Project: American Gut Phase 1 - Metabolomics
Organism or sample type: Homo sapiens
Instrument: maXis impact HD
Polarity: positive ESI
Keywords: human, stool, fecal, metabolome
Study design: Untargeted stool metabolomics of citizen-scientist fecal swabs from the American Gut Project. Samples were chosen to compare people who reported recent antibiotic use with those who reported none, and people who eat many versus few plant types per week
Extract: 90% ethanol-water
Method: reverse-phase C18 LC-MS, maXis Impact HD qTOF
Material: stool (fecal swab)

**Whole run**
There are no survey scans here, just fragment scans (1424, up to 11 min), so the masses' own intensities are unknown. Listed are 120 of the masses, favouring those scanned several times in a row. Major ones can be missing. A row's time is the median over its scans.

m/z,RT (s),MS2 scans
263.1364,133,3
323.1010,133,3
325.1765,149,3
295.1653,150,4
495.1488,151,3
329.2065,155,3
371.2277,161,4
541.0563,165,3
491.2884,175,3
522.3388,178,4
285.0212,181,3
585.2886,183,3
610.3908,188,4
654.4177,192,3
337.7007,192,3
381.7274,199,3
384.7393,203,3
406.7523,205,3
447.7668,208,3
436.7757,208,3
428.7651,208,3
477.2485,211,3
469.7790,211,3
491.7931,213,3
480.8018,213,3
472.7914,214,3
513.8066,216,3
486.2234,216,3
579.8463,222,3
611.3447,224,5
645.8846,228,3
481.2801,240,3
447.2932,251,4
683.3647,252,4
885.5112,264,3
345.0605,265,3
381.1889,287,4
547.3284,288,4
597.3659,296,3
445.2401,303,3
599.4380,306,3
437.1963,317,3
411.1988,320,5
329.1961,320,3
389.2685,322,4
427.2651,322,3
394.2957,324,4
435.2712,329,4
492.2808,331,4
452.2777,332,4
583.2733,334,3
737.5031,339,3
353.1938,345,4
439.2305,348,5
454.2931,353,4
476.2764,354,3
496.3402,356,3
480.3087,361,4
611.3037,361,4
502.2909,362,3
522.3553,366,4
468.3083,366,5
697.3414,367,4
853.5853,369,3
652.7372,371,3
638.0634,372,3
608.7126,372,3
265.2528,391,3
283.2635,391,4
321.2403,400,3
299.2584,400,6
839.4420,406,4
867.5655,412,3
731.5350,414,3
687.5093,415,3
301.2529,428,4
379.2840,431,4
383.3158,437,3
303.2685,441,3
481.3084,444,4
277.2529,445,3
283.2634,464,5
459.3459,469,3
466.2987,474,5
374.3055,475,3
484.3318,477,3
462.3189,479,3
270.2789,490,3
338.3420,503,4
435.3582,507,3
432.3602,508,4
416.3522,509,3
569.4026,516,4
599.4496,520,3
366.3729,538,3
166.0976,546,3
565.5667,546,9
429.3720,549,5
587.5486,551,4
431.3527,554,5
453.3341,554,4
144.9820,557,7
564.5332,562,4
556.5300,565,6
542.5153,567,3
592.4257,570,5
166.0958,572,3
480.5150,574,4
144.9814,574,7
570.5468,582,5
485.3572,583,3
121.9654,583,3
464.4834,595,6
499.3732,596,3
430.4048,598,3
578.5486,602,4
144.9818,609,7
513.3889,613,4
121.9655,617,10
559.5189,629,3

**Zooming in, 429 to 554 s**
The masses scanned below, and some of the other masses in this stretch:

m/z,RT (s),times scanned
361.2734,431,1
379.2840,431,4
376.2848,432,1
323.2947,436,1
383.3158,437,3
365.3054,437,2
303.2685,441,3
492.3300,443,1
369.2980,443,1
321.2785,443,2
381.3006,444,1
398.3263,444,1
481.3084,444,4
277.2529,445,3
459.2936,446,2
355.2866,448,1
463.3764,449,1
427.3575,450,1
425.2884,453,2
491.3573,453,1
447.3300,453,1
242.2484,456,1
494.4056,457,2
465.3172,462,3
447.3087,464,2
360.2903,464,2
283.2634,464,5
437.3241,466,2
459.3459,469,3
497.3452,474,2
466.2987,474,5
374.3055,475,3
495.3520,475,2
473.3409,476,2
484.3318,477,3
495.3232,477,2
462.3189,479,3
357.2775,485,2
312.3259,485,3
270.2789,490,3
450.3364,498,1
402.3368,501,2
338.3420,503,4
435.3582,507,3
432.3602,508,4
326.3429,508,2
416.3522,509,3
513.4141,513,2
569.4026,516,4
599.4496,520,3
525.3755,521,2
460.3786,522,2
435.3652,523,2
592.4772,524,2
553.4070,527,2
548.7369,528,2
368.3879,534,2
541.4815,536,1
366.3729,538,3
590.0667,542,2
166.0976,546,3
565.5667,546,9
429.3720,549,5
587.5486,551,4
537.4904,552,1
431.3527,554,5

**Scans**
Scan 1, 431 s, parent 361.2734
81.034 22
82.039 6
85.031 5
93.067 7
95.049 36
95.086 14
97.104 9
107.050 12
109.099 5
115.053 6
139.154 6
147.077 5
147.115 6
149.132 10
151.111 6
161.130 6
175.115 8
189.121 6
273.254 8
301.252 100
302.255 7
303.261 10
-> Composition C23H37O3+; not identified further.
Ranked candidates for C23H36O3 [M+H]+:
  CC(=O)OC1CC2C3CCC4CCCCC4(C)C3CCC2(C)C1C(C)=O 0.09
  3alpha-Acetyloxy-5alpha-pregnan-20-one, CC(=O)OC1CCC2(C)C(CCC3C2CCC2(C)C(C(C)=O)CCC32)C1 0.09
  CCC1CCC2C3CCC4CC(OC(C)=O)CCC4(C)C3C(=O)CC12C 0.05
  CC(=O)OC1CCC2(C)C(CCC3C2CCC24COC(C)C2CCC34)C1 0.04
  CC(=O)OC1CCC2C3CCC4CC(C(C)=O)CCC4(C)C3CCC12C 0.03
  something else 0.70
Fragment ions:
  81.034 = C5H5O+
  95.049 = C6H7O+
  95.086 = C7H11+
  107.050 = C7H7O+
  149.132 = C11H17+
  151.111 = C10H15O+
  301.252 = C21H33O+ loss of C2H4O2

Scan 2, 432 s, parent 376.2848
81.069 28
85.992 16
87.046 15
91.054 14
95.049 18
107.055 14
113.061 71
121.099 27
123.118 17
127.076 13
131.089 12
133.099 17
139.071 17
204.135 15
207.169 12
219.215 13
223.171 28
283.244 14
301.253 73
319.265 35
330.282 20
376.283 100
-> Composition C23H38NO3+; not identified further.

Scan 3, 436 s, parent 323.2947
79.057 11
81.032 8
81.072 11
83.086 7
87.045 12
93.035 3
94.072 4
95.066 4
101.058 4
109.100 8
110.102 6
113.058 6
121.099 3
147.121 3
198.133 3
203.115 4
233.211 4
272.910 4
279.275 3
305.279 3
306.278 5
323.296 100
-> Composition C21H39O2+; not identified further. This scan alone may not settle the call.

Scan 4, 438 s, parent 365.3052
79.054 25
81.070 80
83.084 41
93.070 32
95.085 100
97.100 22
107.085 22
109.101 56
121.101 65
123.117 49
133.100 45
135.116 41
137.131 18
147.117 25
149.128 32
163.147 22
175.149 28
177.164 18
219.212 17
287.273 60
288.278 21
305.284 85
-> Composition C23H41O3+; not identified further. This scan alone may not settle the call.
Fragment ions:
  79.054 = C6H7+
  81.070 = C6H9+
  93.070 = C7H9+
  95.085 = C7H11+
  97.100 = C7H13+
  107.085 = C8H11+
  109.101 = C8H13+
  121.101 = C9H13+
  123.117 = C9H15+
  135.116 = C10H15+
  137.131 = C10H17+
  147.117 = C11H15+
  163.147 = C12H19+
  175.149 = C13H19+ loss of C10H22O3
  177.164 = C13H21+ loss of C10H20O3
  287.273 = C21H35+ loss of C2H6O3
  305.284 = C21H37O+ loss of C2H4O2

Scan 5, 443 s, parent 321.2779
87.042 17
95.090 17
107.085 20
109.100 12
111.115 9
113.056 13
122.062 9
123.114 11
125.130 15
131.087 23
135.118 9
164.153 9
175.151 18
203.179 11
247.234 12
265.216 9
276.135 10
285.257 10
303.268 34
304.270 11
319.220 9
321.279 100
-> Composition C21H37O2+; not identified further.

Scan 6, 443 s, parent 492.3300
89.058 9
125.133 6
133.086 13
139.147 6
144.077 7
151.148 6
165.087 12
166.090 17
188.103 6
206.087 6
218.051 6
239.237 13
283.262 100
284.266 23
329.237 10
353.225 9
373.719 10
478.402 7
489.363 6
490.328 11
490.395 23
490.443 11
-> Best ion formula, uncertain: C28H46NO6+. This scan alone may not settle the call.
Fragment ions:
  125.133 = C9H17+
  139.147 = C10H19+
  151.148 = C11H19+
  239.237 = C16H31O+
  283.262 = C18H35O2+

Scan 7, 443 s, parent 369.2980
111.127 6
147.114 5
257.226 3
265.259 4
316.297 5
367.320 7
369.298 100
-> Best ion formula, uncertain: C22H41O4+. This scan alone may not settle the call.

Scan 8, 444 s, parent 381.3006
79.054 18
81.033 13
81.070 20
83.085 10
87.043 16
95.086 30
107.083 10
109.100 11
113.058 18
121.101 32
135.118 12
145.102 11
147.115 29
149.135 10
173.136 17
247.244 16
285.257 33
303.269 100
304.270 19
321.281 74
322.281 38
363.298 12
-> Best ion formula, uncertain: C23H41O4+.
Ranked candidates for C23H40O4 [M+H]+:
  Persin, CCCCCC=CCC=CCCCCCCCC(=O)CC(O)COC(C)=O 0.16
  something else 0.84
Fragment ions:
  79.054 = C6H7+
  81.033 = C5H5O+
  81.070 = C6H9+
  83.085 = C6H11+
  95.086 = C7H11+
  121.101 = C9H13+
  135.118 = C10H15+
  145.102 = C11H13+
  285.257 = C21H33+
  303.269 = C21H35O+ loss of C2H6O3

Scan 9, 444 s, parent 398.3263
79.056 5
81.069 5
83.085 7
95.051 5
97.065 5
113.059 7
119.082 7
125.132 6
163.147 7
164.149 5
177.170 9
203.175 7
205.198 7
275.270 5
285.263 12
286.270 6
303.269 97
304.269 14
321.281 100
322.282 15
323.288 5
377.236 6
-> Composition C23H44NO4+; not identified further. This scan alone may not settle the call.

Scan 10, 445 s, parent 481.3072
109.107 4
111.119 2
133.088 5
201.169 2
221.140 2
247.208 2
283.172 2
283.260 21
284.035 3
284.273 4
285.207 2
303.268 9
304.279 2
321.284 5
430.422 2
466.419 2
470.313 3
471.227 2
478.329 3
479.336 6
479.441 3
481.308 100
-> Best ion formula, uncertain: C29H46KO3+. Another ion of the same compound would help confirm this.

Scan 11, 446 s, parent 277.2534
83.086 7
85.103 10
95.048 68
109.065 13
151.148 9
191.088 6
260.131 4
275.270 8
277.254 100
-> Tentative formulas, best first: C19H33O+ 0.63. If C19H33O+: peaks explained: 151.148 C11H19+, 109.065 C7H9O+, 95.048 C6H7O+, 83.086 C6H11+. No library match.

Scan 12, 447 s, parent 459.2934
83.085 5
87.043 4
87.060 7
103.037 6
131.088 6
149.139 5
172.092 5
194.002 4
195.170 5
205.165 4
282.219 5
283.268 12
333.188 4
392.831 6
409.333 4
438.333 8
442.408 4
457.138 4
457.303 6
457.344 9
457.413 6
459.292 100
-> Best ion formula, uncertain: C24H43O8+. This scan alone may not settle the call.

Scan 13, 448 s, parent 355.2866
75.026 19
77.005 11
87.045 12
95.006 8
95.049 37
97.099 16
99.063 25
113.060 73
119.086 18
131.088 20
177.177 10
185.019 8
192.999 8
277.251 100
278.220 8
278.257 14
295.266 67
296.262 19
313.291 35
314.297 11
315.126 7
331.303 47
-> Best ion formula, uncertain: C21H39O4+. This scan alone may not settle the call.

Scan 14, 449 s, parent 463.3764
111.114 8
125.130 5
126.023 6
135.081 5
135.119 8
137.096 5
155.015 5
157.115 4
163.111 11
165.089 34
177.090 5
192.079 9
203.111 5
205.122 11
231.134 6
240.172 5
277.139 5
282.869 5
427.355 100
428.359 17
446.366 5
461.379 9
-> Composition C29H51O4+; not identified further. This scan alone may not settle the call.
Fragment ions:
  137.096 = C9H13O+
  163.111 = C11H15O+
  177.090 = C11H13O2+
  205.122 = C13H17O2+
  427.355 = C29H47O2+ loss of 2 H2O

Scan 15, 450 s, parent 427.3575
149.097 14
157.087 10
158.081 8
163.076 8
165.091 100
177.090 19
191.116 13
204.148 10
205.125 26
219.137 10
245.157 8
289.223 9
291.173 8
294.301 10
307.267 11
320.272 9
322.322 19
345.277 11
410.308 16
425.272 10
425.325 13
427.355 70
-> Likely formula C29H46O2 ([M+H]+, ion C29H47O2+). Likely class: Prenol lipids.
Ranked candidates for C29H46O2 [M+H]+:
  CC(C)=CCCC(C)=CCCC(C)CCCC1(C)CCc2c(C)c(O)c(C)c(C)c2O1 0.37
  Cc1c(C)c2c(c(C)c1O)CCC(C)(CCCC(C)CC=CC(C)C=CCC(C)C)O2 0.08
  CC(C)=CCCC(C)CCCC(C)=CCCC1(C)CCc2c(C)c(O)c(C)c(C)c2O1 (in silico) 0.04
  something else 0.51
Fragment ions:
  163.076 = C10H11O2+
  165.091 = C10H13O2+
  177.090 = C11H13O2+
  219.137 = C14H19O2+
  345.277 = C23H37O2+ loss of C6H10
  427.355 = C29H47O2+ (precursor)

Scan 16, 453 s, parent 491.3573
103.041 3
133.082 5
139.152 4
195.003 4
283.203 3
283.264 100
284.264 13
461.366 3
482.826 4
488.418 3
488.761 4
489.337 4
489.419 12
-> [M+H]+ of C26H50O8; a weak lead is CCCCCCCCCCCCCCCC(=O)OCCOCCOCCOCCOCC(=O)O or something close to it. This scan alone may not settle the call.
Fragment ions:
  283.264 = C18H35O2+

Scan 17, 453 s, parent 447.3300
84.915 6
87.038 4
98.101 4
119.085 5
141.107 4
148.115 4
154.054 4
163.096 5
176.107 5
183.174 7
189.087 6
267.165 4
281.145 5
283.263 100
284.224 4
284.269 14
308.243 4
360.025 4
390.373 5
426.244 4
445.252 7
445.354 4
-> Likely formula C24H46O7 ([M+H]+, ion C24H47O7+).
Ranked candidates for C24H46O7 [M+H]+:
  2-[2-[2-(2-hexadecanoyloxyethoxy)ethoxy]ethoxy]acetic acid, CCCCCCCCCCCCCCCC(=O)OCCOCCOCCOCC(=O)O 0.46
  CCCCCCCCCCCCCCCC(=O)OCCOCC(O)C1OCC(O)C1O 0.06
  something else 0.48
Fragment ions:
  119.085 = C9H11+
  163.096 = C7H15O4+
  183.174 = C12H23O+
  283.263 = C18H35O2+ loss of C6H12O5

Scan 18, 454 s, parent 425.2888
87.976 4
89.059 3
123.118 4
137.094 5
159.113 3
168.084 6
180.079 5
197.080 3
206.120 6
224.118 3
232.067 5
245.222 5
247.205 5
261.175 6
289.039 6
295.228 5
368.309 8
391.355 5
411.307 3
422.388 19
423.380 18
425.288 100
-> Best ion formula, uncertain: C22H42NaO6+. This scan alone may not settle the call.

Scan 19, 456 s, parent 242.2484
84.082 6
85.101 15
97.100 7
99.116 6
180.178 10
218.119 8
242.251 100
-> Best ion formula, uncertain: C15H32NO+.
Fragment ions:
  85.101 = C6H13+ loss of C9H19NO
  97.100 = C7H13+ loss of C8H19NO
  99.116 = C7H15+ loss of C8H17NO

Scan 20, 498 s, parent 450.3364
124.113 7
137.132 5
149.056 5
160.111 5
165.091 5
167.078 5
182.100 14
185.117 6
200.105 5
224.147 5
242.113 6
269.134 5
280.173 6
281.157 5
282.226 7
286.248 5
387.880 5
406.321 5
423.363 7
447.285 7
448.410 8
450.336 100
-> By mass alone: 160.111 C11H14N+, 137.132 C10H17+. No confident formula. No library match.

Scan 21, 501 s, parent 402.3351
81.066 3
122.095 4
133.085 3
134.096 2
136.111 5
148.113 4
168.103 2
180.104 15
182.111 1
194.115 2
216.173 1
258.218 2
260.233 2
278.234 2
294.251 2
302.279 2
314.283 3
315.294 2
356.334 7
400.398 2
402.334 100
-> Best ion formula, uncertain: C26H44NO2+. This scan alone may not settle the call.

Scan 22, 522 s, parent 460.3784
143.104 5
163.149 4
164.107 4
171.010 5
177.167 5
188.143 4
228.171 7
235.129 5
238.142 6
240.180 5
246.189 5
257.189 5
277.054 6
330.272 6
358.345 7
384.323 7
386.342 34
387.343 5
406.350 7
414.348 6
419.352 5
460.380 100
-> Best ion formula, uncertain: C29H50NO3+.

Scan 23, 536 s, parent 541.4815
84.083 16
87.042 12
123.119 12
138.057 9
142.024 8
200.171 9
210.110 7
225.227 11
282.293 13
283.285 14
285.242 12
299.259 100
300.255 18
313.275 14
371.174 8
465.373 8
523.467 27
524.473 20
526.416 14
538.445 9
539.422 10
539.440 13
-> Composition C33H65O5+; not identified further.

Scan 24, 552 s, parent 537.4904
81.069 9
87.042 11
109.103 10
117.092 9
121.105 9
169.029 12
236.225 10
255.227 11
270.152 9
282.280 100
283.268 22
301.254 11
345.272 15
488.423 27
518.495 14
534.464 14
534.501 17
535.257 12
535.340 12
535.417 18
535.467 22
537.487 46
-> Best ion formula, uncertain: C34H65O4+. This scan alone may not settle the call. Some main peaks are unassigned, so the spectrum may be mixed.

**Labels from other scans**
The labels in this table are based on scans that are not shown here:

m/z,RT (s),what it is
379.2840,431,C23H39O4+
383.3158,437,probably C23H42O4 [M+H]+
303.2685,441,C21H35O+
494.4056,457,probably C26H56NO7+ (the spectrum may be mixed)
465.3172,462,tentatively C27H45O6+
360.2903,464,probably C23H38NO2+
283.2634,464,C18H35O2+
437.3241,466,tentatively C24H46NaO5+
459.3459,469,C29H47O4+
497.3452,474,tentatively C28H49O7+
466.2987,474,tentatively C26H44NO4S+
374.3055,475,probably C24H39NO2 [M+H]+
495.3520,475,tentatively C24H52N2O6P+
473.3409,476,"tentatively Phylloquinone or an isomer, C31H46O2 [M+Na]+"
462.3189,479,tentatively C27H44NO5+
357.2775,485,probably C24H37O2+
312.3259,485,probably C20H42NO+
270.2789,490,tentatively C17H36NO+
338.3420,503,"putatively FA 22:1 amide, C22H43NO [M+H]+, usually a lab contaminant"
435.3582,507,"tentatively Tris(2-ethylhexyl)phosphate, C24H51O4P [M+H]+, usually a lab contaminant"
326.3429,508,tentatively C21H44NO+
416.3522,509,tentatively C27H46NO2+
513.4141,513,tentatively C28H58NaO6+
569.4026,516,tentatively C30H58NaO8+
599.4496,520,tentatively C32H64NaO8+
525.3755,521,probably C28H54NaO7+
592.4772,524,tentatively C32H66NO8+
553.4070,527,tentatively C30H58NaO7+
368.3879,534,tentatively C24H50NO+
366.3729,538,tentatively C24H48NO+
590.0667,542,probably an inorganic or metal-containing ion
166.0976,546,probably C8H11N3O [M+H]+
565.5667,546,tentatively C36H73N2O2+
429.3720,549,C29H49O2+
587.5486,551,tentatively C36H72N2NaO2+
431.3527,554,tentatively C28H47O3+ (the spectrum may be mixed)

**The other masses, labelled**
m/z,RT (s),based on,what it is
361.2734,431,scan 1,C23H37O3+
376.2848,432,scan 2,probably C23H38NO3+
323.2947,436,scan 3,probably C21H39O2+
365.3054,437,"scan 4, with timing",probably [M+H-H2O]+ of the molecule that gives 383.3158 (C23H42O4)
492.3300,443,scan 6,tentatively C28H46NO6+
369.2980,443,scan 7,tentatively C22H41O4+
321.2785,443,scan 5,probably C21H37O2+
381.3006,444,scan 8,tentatively C23H41O4+
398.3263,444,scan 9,probably C23H44NO4+
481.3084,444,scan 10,tentatively C29H46KO3+
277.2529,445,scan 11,unassigned
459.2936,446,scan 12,tentatively C24H43O8+
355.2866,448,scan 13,tentatively C21H39O4+
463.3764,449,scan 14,probably C29H51O4+
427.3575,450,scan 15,probably C29H46O2 [M+H]+
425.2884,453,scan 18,tentatively C22H42NaO6+
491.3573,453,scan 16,"tentatively CCCCCCCCCCCCCCCC(=O)OCCOCCOCCOCCOCC(=O)O or an isomer, C26H50O8 [M+H]+, usually a lab contaminant"
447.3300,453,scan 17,probably C24H46O7 [M+H]+
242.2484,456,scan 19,tentatively C15H32NO+
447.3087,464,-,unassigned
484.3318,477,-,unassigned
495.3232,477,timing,probably [M+2Na-H]+ of the molecule that gives 473.3409 (tentatively Phylloquinone or an isomer)
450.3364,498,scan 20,unassigned
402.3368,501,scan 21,tentatively C26H44NO2+
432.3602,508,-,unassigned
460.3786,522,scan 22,tentatively C29H50NO3+
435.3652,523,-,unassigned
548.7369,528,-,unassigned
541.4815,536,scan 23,probably C33H65O5+
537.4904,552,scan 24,tentatively C34H65O4+ (the spectrum may be mixed)

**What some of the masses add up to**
- At 437 s, 2 masses probably come from one molecule, C23H42O4: 383.3158 [M+H]+ and 365.3054 [M+H-H2O]+.
- At 476 s, 2 masses probably come from one molecule, tentatively Phylloquinone or an isomer (C31H46O2): 473.3409 [M+Na]+ and 495.3232 [M+2Na-H]+.